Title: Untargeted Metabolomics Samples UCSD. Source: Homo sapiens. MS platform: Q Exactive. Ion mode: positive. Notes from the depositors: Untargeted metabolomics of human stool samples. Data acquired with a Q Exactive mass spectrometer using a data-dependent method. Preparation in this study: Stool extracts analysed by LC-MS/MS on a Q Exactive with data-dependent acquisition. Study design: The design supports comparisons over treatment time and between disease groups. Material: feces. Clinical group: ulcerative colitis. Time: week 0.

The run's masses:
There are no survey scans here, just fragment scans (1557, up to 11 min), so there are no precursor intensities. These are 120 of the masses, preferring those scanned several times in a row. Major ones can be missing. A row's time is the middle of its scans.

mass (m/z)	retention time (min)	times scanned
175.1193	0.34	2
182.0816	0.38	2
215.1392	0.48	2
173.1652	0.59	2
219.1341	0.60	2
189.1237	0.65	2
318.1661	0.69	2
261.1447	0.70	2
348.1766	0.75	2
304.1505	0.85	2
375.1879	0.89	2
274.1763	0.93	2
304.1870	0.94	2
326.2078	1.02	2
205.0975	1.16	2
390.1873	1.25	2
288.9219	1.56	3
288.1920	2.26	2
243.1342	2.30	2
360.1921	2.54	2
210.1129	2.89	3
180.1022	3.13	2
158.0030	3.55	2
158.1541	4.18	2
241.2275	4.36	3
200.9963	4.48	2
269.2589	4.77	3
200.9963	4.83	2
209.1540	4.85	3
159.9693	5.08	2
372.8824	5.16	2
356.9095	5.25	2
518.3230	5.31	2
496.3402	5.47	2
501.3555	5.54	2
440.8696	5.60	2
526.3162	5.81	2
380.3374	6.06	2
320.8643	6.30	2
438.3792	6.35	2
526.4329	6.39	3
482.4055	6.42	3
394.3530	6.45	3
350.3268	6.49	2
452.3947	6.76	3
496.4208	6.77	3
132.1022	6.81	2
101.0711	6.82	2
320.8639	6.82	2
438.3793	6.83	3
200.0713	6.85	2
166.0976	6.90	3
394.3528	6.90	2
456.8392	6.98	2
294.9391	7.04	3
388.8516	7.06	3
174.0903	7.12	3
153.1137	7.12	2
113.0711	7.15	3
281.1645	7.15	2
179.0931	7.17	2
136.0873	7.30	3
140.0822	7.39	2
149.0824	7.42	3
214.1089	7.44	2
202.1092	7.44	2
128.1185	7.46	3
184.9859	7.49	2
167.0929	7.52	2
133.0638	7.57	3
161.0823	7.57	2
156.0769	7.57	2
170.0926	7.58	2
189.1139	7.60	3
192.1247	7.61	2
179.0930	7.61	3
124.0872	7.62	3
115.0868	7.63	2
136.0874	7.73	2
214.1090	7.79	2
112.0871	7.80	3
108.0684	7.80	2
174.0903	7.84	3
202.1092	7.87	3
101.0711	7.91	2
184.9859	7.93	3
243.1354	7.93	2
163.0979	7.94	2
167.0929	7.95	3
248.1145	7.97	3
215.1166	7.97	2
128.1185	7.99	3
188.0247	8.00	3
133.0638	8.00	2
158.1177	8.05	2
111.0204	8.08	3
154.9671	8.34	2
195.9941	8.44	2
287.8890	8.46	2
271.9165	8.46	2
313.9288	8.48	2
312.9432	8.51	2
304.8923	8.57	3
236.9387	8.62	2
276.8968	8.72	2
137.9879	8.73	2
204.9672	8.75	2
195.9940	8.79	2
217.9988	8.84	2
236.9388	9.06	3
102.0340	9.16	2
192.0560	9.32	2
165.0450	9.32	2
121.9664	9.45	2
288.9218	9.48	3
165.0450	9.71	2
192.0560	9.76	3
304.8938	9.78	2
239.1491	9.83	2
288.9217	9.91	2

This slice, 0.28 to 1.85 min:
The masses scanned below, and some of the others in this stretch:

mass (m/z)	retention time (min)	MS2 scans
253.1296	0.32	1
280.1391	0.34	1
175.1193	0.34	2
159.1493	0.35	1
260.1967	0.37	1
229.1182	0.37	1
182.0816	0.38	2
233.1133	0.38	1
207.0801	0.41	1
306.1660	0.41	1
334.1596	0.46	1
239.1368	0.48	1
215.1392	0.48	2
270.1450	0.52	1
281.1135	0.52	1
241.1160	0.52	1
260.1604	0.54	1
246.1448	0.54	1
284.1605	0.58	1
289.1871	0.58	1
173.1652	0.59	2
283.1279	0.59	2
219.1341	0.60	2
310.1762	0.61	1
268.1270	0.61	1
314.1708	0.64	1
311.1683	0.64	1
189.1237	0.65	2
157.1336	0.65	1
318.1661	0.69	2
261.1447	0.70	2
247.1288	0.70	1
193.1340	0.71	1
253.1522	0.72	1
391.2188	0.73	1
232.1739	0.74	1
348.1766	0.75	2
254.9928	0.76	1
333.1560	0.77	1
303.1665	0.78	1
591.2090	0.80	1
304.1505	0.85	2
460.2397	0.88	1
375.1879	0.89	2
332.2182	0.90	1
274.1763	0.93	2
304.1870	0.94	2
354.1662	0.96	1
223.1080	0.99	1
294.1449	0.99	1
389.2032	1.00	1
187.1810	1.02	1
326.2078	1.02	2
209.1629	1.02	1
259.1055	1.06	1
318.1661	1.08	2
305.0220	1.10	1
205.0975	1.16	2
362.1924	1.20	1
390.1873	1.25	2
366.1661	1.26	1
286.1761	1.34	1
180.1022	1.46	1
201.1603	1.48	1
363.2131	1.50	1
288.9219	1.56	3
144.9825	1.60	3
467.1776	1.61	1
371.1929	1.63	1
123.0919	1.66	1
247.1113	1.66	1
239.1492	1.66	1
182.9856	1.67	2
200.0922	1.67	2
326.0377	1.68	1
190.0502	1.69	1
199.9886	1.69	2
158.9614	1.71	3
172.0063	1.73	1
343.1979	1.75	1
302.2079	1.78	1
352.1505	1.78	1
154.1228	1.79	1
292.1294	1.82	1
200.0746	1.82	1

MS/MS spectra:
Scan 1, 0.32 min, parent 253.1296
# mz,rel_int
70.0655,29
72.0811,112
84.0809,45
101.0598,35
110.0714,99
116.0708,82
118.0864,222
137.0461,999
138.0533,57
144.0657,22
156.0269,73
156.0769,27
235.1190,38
[M+H]+ of C11H16N4O3; a weak lead is Histidylproline, NC(Cc1c[nH]cn1)C(=O)N1CCCC1C(=O)O or something close to it.
Chance of each structure for C11H16N4O3 [M+H]+:
  Histidylproline, NC(Cc1c[nH]cn1)C(=O)N1CCCC1C(=O)O 33%
  Pro-His, O=C(O)C(Cc1cnc[nH]1)NC(=O)C1CCCN1 9%
  other 58%
Peak assignments:
  72.0811 C4H10N+
  84.0809 C5H10N+
  110.0714 C5H8N3+
  116.0708 C5H10NO2+
  118.0864 C5H12NO2+
  137.0461 C5H5N4O+

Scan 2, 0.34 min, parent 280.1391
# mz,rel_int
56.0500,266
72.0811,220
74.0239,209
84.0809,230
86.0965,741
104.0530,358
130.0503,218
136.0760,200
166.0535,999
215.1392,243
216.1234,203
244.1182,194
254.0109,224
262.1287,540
C11H22NO7+; most likely C11H21NO7 as [M+H]+. No structure assigned.
Chance of each structure for C11H21NO7 [M+H]+:
  CC(C)C(NC(C=O)C(O)C(O)C(O)CO)C(=O)O 8%
  CC(C)C(NCC(=O)C(O)C(O)C(O)CO)C(=O)O 3%
  other 89%
Peak assignments:
  56.0500 C3H6N+
  72.0811 C4H10N+
  74.0239 C2H4NO2+
  84.0809 C5H10N+
  86.0965 C5H12N+
  130.0503 C5H8NO3+
  136.0760 C8H10NO+
  216.1234 C10H18NO4+ (CH2O2 + H2O lost)
  244.1182 C11H18NO5+ (2 H2O lost)
  262.1287 C11H20NO6+ (H2O lost)

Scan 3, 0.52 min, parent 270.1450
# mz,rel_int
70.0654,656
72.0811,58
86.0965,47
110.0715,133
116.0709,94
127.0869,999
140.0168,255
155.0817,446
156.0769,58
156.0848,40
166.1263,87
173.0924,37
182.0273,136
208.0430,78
Likely Gly-Pro-Pro, NCC(=O)N1CCCC1C(=O)N1CCCC1C(=O)O or a close isomer (C12H19N3O4, [M+H]+).
Peak assignments:
  70.0654 C4H8N+
  72.0811 C4H10N+
  86.0965 C5H12N+
  110.0715 C5H8N3+
  116.0709 C5H10NO2+
  127.0869 C6H11N2O+
  155.0817 C7H11N2O2+
  156.0769 C6H10N3O2+

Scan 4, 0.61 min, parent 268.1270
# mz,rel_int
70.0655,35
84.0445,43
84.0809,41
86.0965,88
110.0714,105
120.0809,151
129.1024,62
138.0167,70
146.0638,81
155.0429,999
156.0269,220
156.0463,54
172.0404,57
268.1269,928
C10H19N3NaO4+; most likely C10H19N3O4 as [M+Na]+. No structure assigned. Likely class: Carboxylic acids and derivatives.
Peak assignments:
  84.0445 C4H6NO+
  84.0809 C5H10N+
  86.0965 C5H12N+
  110.0714 C5H8N3+
  120.0809 C8H10N+
  129.1024 C6H13N2O+
  138.0167 C4H5NNaO3+
  155.0429 C4H8N2NaO3+
  156.0269 C4H7NNaO4+
  268.1269 C10H19N3NaO4+ (precursor)

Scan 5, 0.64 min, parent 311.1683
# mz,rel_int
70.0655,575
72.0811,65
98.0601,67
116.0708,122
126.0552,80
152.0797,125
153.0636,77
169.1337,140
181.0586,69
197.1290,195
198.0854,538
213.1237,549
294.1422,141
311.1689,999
Tentative composition C12H24N4NaO4+. Another ion of the same compound would help confirm this.
Peak assignments:
  70.0655 C4H8N+
  72.0811 C4H10N+
  98.0601 C5H8NO+
  116.0708 C5H10NO2+
  126.0552 C6H8NO2+
  152.0797 C5H11N3NaO+
  153.0636 C5H10N2NaO2+
  169.1337 C9H17N2O+
  181.0586 C6H10N2NaO3+
  197.1290 C10H17N2O2+
  198.0854 C6H13N3NaO3+
  213.1237 C10H17N2O3+ (C2H7N2NaO lost)
  294.1422 C12H21N3NaO4+ (NH3 lost)
  311.1689 C12H24N4NaO4+ (precursor)

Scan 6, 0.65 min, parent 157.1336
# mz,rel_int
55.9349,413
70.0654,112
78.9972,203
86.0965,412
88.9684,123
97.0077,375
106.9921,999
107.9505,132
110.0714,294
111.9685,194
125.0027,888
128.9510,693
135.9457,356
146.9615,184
Tentative composition C8H17N2O+. May be an in-source fragment. Much of the strong signal is not assigned to this ion.

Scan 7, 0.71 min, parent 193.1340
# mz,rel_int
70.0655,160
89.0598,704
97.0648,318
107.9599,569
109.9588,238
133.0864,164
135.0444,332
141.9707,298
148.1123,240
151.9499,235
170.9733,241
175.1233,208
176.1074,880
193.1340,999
Losses from the precursor: NH3 to 176.1074, H2O to 175.1233, CH3NO to 148.1123. By mass alone: 148.1123 C10H14N+, 97.0648 C6H9O+, 70.0655 C4H8N+. Possible markers: 70.0655 (proline immonium).

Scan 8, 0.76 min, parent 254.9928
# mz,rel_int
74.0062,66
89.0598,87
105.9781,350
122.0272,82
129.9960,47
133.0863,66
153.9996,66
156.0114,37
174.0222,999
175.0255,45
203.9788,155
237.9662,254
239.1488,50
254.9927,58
Tentative composition C6H11N2O3S3+. A better scan would help confirm this.
Peak assignments:
  74.0062 C2H4NS+
  89.0598 C4H9O2+
  105.9781 C2H4NS2+
  122.0272 C3H8NO2S+
  129.9960 C4H4NO2S+
  153.9996 C3H8NO2S2+
  174.0222 C6H8NO3S+ (H3NS2 lost)
  203.9788 C6H6NO3S2+
  237.9662 C6H8NO3S3+ (NH3 lost)
  254.9927 C6H11N2O3S3+ (precursor)

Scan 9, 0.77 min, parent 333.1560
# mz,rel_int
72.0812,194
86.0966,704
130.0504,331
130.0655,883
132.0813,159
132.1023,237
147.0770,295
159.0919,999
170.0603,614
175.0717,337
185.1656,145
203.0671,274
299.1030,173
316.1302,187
[M+H]+ of C16H20N4O4; a weak lead is tryptophylglutamine, NC(=O)CCC(NC(=O)C(N)Cc1c[nH]c2ccccc12)C(=O)O or something close to it. Likely class: Carboxylic acids and derivatives.
Peak assignments:
  72.0812 C4H10N+
  86.0966 C5H12N+
  130.0504 C5H8NO3+
  130.0655 C9H8N+
  132.0813 C9H10N+
  132.1023 C6H14NO2+
  147.0770 C5H11N2O3+
  159.0919 C10H11N2+
  170.0603 C11H8NO+
  175.0717 C6H11N2O4+
  316.1302 C16H18N3O4+ (NH3 lost)

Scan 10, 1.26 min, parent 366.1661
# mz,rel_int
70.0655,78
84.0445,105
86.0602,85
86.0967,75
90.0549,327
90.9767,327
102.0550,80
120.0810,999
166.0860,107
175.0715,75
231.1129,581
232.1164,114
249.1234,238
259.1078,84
[M+H]+ of C17H23N3O6; a weak lead is Glu-Phe-Ala, CC(NC(=O)C(Cc1ccccc1)NC(=O)C(N)CCC(=O)O)C(=O)O or something close to it.
Peak assignments:
  70.0655 C4H8N+
  84.0445 C4H6NO+
  86.0602 C4H8NO+
  86.0967 C5H12N+
  90.0549 C3H8NO2+
  102.0550 C4H8NO2+
  120.0810 C8H10N+
  166.0860 C9H12NO2+
  175.0715 C6H11N2O4+
  231.1129 C13H15N2O2+
  249.1234 C13H17N2O3+
  259.1078 C14H15N2O3+

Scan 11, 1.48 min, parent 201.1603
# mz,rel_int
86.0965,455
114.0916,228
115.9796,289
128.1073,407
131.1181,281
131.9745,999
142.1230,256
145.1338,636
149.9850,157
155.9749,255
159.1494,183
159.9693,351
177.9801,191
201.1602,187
C10H21N2O2+; most likely C10H20N2O2 as [M+H]+. No structure assigned.

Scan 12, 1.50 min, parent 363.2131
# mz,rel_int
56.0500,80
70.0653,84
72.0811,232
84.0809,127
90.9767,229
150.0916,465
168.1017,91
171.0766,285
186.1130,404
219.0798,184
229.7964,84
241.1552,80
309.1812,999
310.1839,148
Formula candidates: C16H31N2O7+, score 0.29. Losses from the precursor: 3 H2O to 309.1812. By mass alone: 171.0766 C7H11N2O3+, 150.0916 C9H12NO+, 84.0809 C5H10N+, 72.0811 C4H10N+, 70.0653 C4H8N+, 56.0500 C3H6N+.

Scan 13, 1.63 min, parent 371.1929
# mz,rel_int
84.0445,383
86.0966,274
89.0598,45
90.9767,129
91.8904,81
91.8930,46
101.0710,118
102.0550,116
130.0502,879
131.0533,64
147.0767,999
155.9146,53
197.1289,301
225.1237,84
C16H27N4O6+; most likely C16H26N4O6 as [M+H]+. No structure assigned.
Chance of each structure for C16H26N4O6 [M+H]+:
  CC(C)CC(NC(=O)C1CCC(=O)N1)C(=O)NC(CCC(N)=O)C(=O)O (in silico) 7%
  CCC(C)C(NC(=O)C1CCC(=O)N1)C(=O)NC(CCC(N)=O)C(=O)O (in silico) 5%
  other 88%
Peak assignments:
  84.0445 C4H6NO+
  86.0966 C5H12N+
  89.0598 C4H9O2+
  101.0710 C4H9N2O+
  102.0550 C4H8NO2+
  130.0502 C5H8NO3+
  147.0767 C5H11N2O3+
  197.1289 C10H17N2O2+
  225.1237 C11H17N2O3+

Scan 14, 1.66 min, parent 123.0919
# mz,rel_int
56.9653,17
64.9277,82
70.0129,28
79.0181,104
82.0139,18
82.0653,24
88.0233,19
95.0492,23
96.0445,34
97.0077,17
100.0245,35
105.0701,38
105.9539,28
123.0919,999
Tentative composition C7H11N2+. May be an in-source fragment.

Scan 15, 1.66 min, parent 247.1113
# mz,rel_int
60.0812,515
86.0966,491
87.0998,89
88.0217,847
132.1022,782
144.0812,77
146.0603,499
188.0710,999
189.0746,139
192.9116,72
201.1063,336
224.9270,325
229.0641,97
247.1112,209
C10H19N2O3S+; most likely C10H18N2O3S as [M+H]+. No structure assigned. A better scan would help confirm this.
Peak assignments:
  60.0812 C3H10N+
  86.0966 C5H12N+
  88.0217 C3H6NS+
  132.1022 C6H14NO2+
  144.0812 C10H10N+
  146.0603 C9H8NO+
  201.1063 C9H17N2OS+ (CH2O2 lost)
  247.1112 C10H19N2O3S+ (precursor)

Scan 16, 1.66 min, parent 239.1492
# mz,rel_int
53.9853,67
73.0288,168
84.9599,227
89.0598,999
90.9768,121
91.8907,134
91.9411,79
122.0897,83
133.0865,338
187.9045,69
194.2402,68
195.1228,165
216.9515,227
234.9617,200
[M+H]+ of C10H22O6, probably pentaethylene glycol, OCCOCCOCCOCCOCCO. Likely class: Organooxygen compounds.
Chance of each structure for C10H22O6 [M+H]+:
  pentaethylene glycol, OCCOCCOCCOCCOCCO 70%
  other 30%
Peak assignments:
  73.0288 C3H5O2+
  89.0598 C4H9O2+ (piece *CCOCCO)
  133.0865 C6H13O3+ (piece *CCOCCOCCO)
  195.1228 C8H19O5+ (C2H4O lost)

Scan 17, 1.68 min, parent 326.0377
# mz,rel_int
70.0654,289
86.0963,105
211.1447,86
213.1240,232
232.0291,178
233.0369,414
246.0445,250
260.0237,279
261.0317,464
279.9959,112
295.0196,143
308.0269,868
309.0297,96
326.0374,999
[M+H]+ of C11H11N5O3S2, probably Urothion, CSc1c(C(O)CO)sc2nc3nc(N)[nH]c(=O)c3nc12.
Chance of each structure for C11H11N5O3S2 [M+H]+:
  Urothion, CSc1c(C(O)CO)sc2nc3nc(N)[nH]c(=O)c3nc12 73%
  other 27%
Peak assignments:
  70.0654 C4H8N+
  232.0291 C9H6N5OS+ (C2H6O2S lost)
  233.0369 C9H7N5OS+•
  246.0445 C10H8N5OS+ (CH4O2S lost)
  260.0237 C10H6N5O2S+
  261.0317 C10H7N5O2S+•
  279.9959 C9H6N5O2S2+ (C2H6O lost)
  295.0196 C10H9N5O2S2+•
  308.0269 C11H10N5O2S2+ (H2O lost)
  326.0374 C11H12N5O3S2+ (precursor)

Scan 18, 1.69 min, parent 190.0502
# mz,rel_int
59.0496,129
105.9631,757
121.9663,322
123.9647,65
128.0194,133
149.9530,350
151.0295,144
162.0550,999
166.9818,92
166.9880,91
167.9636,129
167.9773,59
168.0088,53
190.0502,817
Ion formula C10H8NO3+; adduct and structure open. A better scan would help confirm this.

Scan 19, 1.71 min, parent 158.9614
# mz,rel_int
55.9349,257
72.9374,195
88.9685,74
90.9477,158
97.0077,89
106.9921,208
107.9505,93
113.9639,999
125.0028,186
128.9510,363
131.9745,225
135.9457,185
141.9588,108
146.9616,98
Likely salt cluster ion.

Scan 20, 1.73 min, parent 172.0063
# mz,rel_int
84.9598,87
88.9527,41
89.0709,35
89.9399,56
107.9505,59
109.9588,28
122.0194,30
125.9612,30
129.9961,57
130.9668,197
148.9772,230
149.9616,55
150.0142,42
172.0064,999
Tentative composition C6H6NO3S+. The call may need more than this one scan.

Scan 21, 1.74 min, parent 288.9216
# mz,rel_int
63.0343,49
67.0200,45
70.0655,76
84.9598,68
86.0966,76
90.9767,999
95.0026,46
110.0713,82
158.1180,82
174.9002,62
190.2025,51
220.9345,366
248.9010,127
Likely inorganic or metal-containing ion.

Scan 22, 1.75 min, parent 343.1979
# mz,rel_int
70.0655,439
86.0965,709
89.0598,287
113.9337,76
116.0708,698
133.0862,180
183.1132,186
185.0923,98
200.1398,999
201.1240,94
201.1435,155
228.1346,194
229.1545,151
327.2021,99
C15H27N4O5+; most likely C15H26N4O5 as [M+H]+. No structure assigned. Likely class: Carboxylic acids and derivatives. A better scan would help confirm this.
Chance of each structure for C15H26N4O5 [M+H]+:
  Asn-Ile-Pro, CCC(C)C(NC(=O)C(N)CC(N)=O)C(=O)N1CCCC1C(=O)O 25%
  Asn-Leu-Pro, CC(C)CC(NC(=O)C(N)CC(N)=O)C(=O)N1CCCC1C(=O)O 8%
  other 67%
Peak assignments:
  70.0655 C4H8N+
  86.0965 C5H12N+
  89.0598 C4H9O2+
  116.0708 C5H10NO2+
  133.0862 C6H13O3+
  183.1132 C9H15N2O2+
  185.0923 C8H13N2O3+
  200.1398 C9H18N3O2+
  201.1240 C9H17N2O3+
  228.1346 C10H18N3O3+
  229.1545 C11H21N2O3+

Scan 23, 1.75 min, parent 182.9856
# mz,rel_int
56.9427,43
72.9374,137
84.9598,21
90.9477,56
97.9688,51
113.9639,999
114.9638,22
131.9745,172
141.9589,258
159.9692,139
Likely inorganic or metal-containing ion.

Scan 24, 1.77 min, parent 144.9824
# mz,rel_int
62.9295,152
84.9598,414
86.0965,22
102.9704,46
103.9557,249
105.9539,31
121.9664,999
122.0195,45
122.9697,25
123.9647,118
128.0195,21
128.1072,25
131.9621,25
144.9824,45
Likely inorganic or metal-containing ion.

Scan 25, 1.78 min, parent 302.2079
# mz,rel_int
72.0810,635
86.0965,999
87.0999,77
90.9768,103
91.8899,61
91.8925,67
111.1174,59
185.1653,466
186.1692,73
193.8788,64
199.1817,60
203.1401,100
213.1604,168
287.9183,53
[M+H]+ of C14H27N3O4; a weak lead is Ile-Val-Ala, CCC(C)C(N)C(=O)NC(C(=O)NC(C)C(=O)O)C(C)C or something close to it.
Chance of each structure for C14H27N3O4 [M+H]+:
  Ile-Val-Ala, CCC(C)C(N)C(=O)NC(C(=O)NC(C)C(=O)O)C(C)C 19%
  Val-Ile-Ala, CCC(C)C(NC(=O)C(N)C(C)C)C(=O)NC(C)C(=O)O 4%
  Leu-Val-Ala, CC(C)CC(N)C(=O)NC(C(=O)NC(C)C(=O)O)C(C)C 3%
  other 74%
Peak assignments:
  72.0810 C4H10N+
  86.0965 C5H12N+
  111.1174 C8H15+
  185.1653 C10H21N2O+
  199.1817 C11H23N2O+
  203.1401 C9H19N2O3+ (C5H9NO lost)
  213.1604 C11H21N2O2+ (C3H7NO2 lost)

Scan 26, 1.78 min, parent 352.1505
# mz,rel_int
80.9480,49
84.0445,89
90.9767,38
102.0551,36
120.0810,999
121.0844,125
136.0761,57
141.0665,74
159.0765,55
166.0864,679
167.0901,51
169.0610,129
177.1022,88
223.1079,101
Likely Glu-Gly-Phe, NC(CCC(=O)O)C(=O)NCC(=O)NC(Cc1ccccc1)C(=O)O or a close isomer (C16H21N3O6, [M+H]+).
Peak assignments:
  84.0445 C4H6NO+
  120.0810 C8H10N+
  136.0761 C8H10NO+
  141.0665 C6H9N2O2+
  159.0765 C6H11N2O3+
  166.0864 C9H12NO2+
  169.0610 C7H9N2O3+
  177.1022 C10H13N2O+
  223.1079 C11H15N2O3+

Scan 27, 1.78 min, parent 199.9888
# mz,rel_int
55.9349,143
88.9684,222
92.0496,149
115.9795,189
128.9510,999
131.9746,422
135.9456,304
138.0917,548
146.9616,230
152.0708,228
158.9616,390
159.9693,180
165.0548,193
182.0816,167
Likely inorganic or metal-containing ion.

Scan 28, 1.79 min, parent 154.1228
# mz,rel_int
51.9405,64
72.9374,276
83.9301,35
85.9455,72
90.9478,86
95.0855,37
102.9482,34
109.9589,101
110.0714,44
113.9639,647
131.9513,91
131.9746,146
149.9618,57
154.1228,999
Likely inorganic or metal-containing ion.

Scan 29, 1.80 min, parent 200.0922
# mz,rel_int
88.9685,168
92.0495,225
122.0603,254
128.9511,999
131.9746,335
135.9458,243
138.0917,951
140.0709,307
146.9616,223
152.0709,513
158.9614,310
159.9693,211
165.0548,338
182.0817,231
Tentative composition C9H14NO4+. The call may need more than this one scan.

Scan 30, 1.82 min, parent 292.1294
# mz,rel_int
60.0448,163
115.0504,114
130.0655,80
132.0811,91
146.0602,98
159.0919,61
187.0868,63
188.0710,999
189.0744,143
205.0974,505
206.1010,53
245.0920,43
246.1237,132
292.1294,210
Likely NC(CO)C(=O)NC(Cc1c[nH]c2ccccc12)C(=O)O or a close isomer (C14H17N3O4, [M+H]+).
Peak assignments:
  60.0448 C2H6NO+
  115.0504 C4H7N2O2+
  130.0655 C9H8N+
  132.0811 C9H10N+
  146.0602 C9H8NO+
  159.0919 C10H11N2+
  187.0868 C11H11N2O+
  188.0710 C11H10NO2+
  205.0974 C11H13N2O2+ (C3H5NO2 lost)
  245.0920 C13H13N2O3+ (CH5NO lost)
  246.1237 C13H16N3O2+ (CH2O2 lost)
  292.1294 C14H18N3O4+ (precursor)

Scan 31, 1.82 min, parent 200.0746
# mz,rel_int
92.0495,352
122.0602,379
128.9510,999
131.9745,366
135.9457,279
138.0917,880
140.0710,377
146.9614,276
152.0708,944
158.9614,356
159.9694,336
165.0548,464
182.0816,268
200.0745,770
Tentative composition C9H14NO2S+. Much of the strong signal is not assigned to this ion.

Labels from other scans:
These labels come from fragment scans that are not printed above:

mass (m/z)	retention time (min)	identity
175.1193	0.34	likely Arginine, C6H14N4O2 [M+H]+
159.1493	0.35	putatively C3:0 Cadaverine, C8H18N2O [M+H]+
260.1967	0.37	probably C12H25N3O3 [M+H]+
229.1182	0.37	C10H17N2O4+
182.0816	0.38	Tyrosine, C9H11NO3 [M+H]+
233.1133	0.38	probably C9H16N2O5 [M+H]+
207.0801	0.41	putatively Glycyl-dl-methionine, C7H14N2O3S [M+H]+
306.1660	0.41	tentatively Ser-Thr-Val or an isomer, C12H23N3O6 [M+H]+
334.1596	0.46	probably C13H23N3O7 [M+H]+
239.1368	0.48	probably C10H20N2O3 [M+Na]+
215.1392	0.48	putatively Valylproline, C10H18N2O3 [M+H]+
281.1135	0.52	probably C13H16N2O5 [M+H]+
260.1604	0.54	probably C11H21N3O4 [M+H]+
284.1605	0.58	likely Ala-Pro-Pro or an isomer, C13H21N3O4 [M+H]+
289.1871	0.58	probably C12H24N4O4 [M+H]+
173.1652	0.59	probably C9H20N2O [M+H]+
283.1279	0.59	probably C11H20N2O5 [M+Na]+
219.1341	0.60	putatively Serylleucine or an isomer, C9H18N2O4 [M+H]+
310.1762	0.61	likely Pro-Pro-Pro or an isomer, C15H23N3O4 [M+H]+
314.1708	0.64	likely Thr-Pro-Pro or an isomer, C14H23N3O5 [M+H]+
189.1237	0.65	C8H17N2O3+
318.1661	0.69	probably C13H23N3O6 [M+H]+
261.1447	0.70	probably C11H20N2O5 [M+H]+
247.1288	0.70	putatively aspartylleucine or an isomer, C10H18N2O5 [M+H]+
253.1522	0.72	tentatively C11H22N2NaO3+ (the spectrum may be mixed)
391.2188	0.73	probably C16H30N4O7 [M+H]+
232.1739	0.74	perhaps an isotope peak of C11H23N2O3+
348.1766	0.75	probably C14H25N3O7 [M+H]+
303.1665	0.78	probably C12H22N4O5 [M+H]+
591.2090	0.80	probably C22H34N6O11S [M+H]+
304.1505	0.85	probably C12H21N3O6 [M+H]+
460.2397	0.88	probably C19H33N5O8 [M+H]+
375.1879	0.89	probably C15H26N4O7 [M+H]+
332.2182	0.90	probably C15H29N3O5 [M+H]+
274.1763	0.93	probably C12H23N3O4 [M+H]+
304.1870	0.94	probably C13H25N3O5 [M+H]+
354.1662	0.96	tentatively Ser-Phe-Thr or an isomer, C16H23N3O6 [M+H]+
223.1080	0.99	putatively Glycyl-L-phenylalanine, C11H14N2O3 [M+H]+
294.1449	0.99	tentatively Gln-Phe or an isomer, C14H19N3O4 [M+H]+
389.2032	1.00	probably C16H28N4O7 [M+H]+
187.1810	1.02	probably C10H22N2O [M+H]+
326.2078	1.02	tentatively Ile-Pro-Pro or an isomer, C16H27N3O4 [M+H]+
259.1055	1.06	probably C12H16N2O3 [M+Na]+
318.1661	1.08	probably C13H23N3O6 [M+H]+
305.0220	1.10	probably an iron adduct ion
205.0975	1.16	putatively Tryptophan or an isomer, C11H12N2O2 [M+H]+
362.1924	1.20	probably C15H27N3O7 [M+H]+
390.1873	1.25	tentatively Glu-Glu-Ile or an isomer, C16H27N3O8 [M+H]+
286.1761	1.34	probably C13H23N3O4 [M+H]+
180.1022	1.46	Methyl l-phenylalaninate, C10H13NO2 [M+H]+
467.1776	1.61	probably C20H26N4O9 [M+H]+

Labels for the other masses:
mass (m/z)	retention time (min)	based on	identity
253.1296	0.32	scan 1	tentatively Histidylproline or an isomer, C11H16N4O3 [M+H]+
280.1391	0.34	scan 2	probably C11H21NO7 [M+H]+
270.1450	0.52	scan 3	likely Gly-Pro-Pro or an isomer, C12H19N3O4 [M+H]+
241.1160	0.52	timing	probably [M+Na]+ of the molecule that gives 219.1341 (putatively Serylleucine or an isomer)
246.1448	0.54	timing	probably [M+H]+ of the molecule that gives 268.1270 (C10H19N3O4)
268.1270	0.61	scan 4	probably C10H19N3O4 [M+Na]+
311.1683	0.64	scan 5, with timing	probably [M+Na]+ of the molecule that gives 289.1871 (C12H24N4O4)
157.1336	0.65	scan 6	tentatively C8H17N2O+ (the spectrum may be mixed)
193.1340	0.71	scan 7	unassigned
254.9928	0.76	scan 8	tentatively C6H11N2O3S3+
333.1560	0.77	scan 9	tentatively tryptophylglutamine or an isomer, C16H20N4O4 [M+H]+
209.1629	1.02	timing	probably [M+Na]+ of the molecule that gives 187.1810 (C10H22N2O)
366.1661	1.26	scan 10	tentatively Glu-Phe-Ala or an isomer, C17H23N3O6 [M+H]+
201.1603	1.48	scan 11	probably C10H20N2O2 [M+H]+
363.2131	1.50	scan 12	unassigned
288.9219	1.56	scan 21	probably an inorganic or metal-containing ion
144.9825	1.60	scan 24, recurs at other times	probably an inorganic or metal-containing ion (perhaps background, or a peak's tail)
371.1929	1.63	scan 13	probably C16H26N4O6 [M+H]+
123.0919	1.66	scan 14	tentatively C7H11N2+
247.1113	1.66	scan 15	probably C10H18N2O3S [M+H]+
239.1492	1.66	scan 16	likely pentaethylene glycol, C10H22O6 [M+H]+, usually a lab contaminant
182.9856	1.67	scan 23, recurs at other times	probably an inorganic or metal-containing ion (perhaps background, or a peak's tail)
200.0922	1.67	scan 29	tentatively C9H14NO4+
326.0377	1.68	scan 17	likely Urothion, C11H11N5O3S2 [M+H]+
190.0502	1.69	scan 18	probably C10H8NO3+
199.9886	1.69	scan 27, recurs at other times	probably an inorganic or metal-containing ion (perhaps background, or a peak's tail)
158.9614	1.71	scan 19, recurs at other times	probably a salt cluster ion (perhaps background, or a peak's tail)
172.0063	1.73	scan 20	tentatively C6H6NO3S+
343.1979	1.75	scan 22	probably C15H26N4O5 [M+H]+
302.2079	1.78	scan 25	tentatively Ile-Val-Ala or an isomer, C14H27N3O4 [M+H]+
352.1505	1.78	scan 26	likely Glu-Gly-Phe or an isomer, C16H21N3O6 [M+H]+
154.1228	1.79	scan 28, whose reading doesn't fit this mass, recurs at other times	unassigned (perhaps background, or a peak's tail)
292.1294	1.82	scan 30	likely NC(CO)C(=O)NC(Cc1c[nH]c2ccccc12)C(=O)O or an isomer, C14H17N3O4 [M+H]+
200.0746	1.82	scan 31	tentatively C9H14NO2S+ (the spectrum may be mixed)

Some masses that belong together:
- At 0.58 min, 2 masses probably come from one molecule, C12H24N4O4: 289.1871 [M+H]+ and 311.1683 [M+Na]+.
- At 0.60 min, 2 masses probably come from one molecule, putatively Serylleucine or an isomer (C9H18N2O4): 219.1341 [M+H]+ and 241.1160 [M+Na]+.
- At 0.61 min, 2 masses probably come from one molecule, C10H19N3O4: 268.1270 [M+Na]+ and 246.1448 [M+H]+.
- At 1.02 min, 2 masses probably come from one molecule, C10H22N2O: 187.1810 [M+H]+ and 209.1629 [M+Na]+.